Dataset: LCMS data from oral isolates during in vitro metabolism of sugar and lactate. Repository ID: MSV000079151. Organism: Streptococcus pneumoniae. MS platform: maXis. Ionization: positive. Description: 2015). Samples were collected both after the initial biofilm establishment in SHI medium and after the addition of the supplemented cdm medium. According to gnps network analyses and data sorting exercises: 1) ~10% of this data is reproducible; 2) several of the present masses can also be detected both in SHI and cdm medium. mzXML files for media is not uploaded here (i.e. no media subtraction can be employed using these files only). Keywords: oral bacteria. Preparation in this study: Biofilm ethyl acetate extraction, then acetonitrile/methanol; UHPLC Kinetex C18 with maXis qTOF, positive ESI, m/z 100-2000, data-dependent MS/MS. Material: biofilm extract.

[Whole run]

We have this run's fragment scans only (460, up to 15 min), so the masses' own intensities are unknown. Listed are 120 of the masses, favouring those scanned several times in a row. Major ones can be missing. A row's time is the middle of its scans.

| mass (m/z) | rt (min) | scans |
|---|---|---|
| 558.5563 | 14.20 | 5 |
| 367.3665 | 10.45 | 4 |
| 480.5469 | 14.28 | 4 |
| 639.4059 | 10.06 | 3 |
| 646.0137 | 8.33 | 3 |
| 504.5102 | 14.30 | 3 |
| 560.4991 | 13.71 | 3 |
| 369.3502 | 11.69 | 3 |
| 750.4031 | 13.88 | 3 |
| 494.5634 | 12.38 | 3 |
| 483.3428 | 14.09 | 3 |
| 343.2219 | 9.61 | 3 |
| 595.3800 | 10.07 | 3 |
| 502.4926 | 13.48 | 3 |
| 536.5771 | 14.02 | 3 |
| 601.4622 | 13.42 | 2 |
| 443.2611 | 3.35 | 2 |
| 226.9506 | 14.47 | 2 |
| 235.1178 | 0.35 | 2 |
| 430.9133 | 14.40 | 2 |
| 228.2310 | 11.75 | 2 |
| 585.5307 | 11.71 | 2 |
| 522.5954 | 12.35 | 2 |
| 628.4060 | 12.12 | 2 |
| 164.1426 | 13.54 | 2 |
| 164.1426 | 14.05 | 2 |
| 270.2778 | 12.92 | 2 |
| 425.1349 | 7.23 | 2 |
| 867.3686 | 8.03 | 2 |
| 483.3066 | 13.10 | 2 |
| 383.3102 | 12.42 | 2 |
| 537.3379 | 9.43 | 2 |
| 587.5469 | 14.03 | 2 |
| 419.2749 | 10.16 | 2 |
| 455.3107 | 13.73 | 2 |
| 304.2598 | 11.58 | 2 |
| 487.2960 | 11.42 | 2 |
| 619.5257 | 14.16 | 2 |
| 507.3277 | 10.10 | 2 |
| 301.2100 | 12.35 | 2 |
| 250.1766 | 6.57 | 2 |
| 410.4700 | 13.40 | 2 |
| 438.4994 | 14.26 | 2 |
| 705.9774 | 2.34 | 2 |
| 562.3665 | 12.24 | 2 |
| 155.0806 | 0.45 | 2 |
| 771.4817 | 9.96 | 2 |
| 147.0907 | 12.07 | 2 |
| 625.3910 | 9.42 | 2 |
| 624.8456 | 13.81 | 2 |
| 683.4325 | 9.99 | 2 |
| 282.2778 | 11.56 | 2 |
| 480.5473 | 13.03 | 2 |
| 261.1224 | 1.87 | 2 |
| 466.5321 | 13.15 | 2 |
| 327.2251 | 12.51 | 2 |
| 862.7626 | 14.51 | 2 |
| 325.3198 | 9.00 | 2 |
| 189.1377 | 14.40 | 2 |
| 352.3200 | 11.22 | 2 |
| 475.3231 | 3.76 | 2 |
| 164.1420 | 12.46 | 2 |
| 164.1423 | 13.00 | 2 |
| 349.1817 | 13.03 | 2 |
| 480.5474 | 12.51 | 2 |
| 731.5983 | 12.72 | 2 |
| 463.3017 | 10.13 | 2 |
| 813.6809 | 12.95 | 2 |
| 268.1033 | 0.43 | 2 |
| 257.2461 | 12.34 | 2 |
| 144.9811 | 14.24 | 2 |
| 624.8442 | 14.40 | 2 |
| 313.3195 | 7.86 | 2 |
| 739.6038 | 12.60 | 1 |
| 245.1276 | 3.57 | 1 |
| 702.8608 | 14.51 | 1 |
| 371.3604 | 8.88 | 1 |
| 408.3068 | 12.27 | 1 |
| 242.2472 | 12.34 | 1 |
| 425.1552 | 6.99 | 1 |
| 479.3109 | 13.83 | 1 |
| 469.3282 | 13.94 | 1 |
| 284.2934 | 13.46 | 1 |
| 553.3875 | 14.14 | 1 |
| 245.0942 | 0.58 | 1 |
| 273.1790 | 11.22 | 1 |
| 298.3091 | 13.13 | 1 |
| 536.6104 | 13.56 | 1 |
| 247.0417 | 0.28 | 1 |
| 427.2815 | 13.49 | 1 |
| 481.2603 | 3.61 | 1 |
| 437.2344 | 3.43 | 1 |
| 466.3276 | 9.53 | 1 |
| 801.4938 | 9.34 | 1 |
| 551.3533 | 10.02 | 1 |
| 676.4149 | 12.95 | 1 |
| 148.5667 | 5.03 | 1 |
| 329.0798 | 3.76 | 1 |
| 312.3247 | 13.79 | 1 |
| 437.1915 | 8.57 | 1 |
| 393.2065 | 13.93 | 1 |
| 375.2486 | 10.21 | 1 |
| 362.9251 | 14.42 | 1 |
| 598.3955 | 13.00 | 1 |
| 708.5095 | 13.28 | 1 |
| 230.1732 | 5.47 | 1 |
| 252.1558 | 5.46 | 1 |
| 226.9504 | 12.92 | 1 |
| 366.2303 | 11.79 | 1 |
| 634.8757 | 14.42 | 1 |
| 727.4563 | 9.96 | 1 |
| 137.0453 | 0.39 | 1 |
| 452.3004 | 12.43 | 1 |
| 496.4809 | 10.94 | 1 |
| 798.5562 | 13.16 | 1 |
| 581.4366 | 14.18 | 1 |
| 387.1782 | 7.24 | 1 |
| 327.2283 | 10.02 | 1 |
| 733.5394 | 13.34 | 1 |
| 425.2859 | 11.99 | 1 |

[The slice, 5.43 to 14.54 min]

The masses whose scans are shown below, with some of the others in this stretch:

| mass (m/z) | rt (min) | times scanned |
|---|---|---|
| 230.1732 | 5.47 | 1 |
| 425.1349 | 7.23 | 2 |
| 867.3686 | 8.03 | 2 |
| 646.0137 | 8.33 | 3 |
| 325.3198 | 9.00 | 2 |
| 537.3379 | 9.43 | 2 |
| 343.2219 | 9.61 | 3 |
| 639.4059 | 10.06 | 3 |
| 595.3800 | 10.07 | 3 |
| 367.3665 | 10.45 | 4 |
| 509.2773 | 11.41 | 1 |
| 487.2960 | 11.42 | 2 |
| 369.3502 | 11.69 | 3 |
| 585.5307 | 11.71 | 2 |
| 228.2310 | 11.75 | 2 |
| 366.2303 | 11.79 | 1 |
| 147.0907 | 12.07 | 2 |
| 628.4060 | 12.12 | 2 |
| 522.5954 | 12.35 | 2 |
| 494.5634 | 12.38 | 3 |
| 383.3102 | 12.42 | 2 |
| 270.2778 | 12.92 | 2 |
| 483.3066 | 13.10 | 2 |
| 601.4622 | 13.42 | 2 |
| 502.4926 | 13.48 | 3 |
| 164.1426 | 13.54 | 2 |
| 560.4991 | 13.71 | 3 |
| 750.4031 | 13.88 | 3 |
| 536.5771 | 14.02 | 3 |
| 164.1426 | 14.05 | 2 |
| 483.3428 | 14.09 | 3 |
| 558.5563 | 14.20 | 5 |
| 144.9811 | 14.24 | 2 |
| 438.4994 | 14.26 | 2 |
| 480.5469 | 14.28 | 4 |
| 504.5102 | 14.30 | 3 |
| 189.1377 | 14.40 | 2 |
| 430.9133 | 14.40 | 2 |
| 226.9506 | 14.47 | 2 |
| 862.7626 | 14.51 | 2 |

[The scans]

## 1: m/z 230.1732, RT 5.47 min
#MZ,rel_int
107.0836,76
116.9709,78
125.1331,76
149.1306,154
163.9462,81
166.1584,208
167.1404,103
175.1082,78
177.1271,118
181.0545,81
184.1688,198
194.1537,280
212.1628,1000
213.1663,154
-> Composition C12H24NO3+; not identified further. A better scan would help confirm this.
Assigned peaks: 107.0836 C8H11+; 125.1331 C9H17+ loss of C3H7NO3; 149.1306 C11H17+; 166.1584 C11H20N+ loss of CH2O2 + H2O; 177.1271 C12H17O+ loss of 2 H2O + NH3; 184.1688 C11H22NO+ loss of CH2O2; 194.1537 C12H20NO+ loss of 2 H2O; 212.1628 C12H22NO2+ loss of H2O

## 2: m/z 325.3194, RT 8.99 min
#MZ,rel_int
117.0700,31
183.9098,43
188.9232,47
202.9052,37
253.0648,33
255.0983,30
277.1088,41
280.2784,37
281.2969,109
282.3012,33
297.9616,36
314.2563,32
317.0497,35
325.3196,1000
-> No formula scored well. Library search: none.

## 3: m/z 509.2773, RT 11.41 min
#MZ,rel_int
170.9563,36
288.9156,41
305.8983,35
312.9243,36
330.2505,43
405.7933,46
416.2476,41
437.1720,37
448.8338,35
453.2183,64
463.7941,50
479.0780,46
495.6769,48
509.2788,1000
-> Ion formula probably C29H43NaO4P+. This ion alone may not settle the call.

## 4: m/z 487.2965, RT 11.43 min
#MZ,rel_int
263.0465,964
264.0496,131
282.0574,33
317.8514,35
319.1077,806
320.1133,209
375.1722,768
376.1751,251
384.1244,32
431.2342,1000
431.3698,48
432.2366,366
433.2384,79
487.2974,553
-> [M+H]+ of C29H43O4P; best candidate, uncertain: CC(C)(C)c1cc2c(c(C(C)(C)C)c1)OP(=O)(O)Oc1c(cc(C(C)(C)C)cc1C(C)(C)C)C2.
Candidates for C29H43O4P [M+H]+, with the chance of each: CC(C)(C)c1cc2c(c(C(C)(C)C)c1)OP(=O)(O)Oc1c(cc(C(C)(C)C)cc1C(C)(C)C)C2 55%; COP1(=O)Oc2c(cc(C(C)(C)C)cc2C(C)(C)C)-c2cc(C(C)(C)C)cc(C(C)(C)C)c2O1 3%; CC(C)(C)c1cc(C(C)(C)C)c2cc1Cc1cc(c(C(C)(C)C)cc1C(C)(C)C)OP(=O)(O)O2 3%; something else 39%
Assigned peaks: 319.1077 C17H20O4P+ loss of C12H24; 375.1722 C21H28O4P+ loss of C8H16; 431.2342 C25H36O4P+ loss of C4H8; 487.2974 C29H44O4P+ (precursor)

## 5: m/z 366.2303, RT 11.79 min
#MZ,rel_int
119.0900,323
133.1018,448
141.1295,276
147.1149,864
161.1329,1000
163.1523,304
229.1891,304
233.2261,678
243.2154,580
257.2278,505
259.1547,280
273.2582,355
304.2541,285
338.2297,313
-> Ion formula probably C20H32NO5+.

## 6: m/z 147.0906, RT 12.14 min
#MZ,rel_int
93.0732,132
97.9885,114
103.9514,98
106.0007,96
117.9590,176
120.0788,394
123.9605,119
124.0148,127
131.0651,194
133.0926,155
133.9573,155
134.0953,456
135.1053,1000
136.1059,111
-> Losses from the precursor: HCN to 120.0788. No formula scored well. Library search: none.

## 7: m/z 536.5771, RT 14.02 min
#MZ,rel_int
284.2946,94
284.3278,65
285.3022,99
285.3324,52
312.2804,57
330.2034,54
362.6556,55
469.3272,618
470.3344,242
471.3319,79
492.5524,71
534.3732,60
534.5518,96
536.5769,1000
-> Ion formula probably C36H74NO+. A better scan would help confirm this.

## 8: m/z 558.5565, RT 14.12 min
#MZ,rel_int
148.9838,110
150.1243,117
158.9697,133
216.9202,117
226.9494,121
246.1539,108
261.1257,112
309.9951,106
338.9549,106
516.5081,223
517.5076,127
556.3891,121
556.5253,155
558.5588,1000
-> Ion formula probably C36H73NNaO+. This ion alone may not settle the call.

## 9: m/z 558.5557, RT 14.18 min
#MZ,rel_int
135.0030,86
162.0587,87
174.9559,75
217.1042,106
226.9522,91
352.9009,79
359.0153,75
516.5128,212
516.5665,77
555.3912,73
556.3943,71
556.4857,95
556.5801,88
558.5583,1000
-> Ion formula probably C36H73NNaO+. This ion alone may not settle the call.

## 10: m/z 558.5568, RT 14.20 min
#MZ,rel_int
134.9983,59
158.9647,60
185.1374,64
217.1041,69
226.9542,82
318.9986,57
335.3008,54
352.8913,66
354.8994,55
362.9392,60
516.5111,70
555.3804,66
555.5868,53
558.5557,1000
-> Ion formula probably C36H73NNaO+. This ion alone may not settle the call.

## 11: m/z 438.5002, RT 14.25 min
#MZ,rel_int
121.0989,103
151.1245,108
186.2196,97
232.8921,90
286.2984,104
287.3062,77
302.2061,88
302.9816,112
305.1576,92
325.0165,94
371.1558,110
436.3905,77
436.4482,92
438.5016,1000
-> Ion formula probably C30H64N+. A better scan would help confirm this.

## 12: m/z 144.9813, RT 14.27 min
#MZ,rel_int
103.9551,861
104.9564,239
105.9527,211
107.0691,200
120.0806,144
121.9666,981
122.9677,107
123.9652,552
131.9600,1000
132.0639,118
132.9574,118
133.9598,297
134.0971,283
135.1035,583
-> Reads as inorganic or metal-containing ion.

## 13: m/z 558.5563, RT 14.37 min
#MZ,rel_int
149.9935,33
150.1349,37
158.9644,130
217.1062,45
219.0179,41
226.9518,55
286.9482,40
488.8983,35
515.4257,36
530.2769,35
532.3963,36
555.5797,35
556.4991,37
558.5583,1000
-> Ion formula probably C36H73NNaO+. This ion alone may not settle the call.

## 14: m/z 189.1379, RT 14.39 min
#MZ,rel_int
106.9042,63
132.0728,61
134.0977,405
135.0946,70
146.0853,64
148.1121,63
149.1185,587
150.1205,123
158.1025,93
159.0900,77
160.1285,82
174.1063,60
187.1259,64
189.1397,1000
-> Composition C12H17N2+; not identified further. A better scan would help confirm this.
Assigned peaks: 134.0977 C9H12N+ loss of C3H5N; 148.1121 C10H14N+ loss of C2H3N; 159.0900 C10H11N2+ loss of C2H6; 189.1397 C12H17N2+ (precursor)

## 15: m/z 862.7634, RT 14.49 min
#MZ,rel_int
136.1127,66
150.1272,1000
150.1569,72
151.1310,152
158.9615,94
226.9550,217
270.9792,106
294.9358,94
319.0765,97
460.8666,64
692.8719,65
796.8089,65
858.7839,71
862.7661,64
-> Small ions: 136.1127 C9H14N+. No formula scored well. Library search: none.

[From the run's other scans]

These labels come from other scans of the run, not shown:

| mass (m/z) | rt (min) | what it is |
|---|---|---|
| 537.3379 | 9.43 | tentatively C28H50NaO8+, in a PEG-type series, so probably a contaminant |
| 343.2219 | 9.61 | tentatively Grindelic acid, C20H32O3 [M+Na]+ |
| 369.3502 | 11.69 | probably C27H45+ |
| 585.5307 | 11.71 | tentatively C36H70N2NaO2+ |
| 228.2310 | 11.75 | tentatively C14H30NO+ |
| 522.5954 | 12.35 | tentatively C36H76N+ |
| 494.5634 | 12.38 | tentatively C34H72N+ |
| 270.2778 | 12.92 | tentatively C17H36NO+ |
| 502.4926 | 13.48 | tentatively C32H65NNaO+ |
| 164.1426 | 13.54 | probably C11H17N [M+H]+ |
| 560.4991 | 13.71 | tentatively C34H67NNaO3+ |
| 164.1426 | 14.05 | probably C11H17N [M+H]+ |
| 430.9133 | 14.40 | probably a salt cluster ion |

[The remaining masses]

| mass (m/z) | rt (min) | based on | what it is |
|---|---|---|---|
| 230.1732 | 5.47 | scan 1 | probably C12H24NO3+ |
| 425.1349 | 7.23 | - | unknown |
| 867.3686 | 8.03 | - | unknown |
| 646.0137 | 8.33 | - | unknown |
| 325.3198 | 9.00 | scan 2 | unknown |
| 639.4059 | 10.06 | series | likely an ethoxylated polymer, one of a series 44.026 Da apart in neutral mass |
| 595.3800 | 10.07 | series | likely an ethoxylated polymer, one of a series 44.026 Da apart in neutral mass |
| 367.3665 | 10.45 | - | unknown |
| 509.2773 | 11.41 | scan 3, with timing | probably [M+Na]+ of the molecule that gives 487.2960 (C29H43O4P), usually a lab contaminant |
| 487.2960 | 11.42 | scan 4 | tentatively CC(C)(C)c1cc2c(c(C(C)(C)C)c1)OP(=O)(O)Oc1c(cc(C(C)(C)C)cc1C(C)(C)C)C2, C29H43O4P [M+H]+, usually a lab contaminant |
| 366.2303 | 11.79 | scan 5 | tentatively C20H32NO5+ |
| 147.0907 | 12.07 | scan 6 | unknown |
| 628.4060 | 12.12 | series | likely an ethoxylated polymer, one of a series 44.026 Da apart in neutral mass |
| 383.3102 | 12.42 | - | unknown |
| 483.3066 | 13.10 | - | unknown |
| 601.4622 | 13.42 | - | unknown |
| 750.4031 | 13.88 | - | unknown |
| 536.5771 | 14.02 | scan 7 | tentatively C36H74NO+ |
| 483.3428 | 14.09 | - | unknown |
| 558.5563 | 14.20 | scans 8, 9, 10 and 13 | tentatively C36H73NNaO+ |
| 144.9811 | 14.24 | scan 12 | probably an inorganic or metal-containing ion |
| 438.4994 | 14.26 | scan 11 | tentatively C30H64N+ |
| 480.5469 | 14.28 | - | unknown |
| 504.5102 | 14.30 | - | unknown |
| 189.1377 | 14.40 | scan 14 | probably C12H17N2+ |
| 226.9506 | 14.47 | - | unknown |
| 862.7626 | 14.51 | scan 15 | unknown |

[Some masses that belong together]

- At 11.42 min, 2 masses probably come from one molecule, tentatively CC(C)(C)c1cc2c(c(C(C)(C)C)c1)OP(=O)(O)Oc1c(cc(C(C)(C)C)cc1C(C)(C)C)C2 (C29H43O4P), usually a lab contaminant: 487.2960 [M+H]+ and 509.2773 [M+Na]+.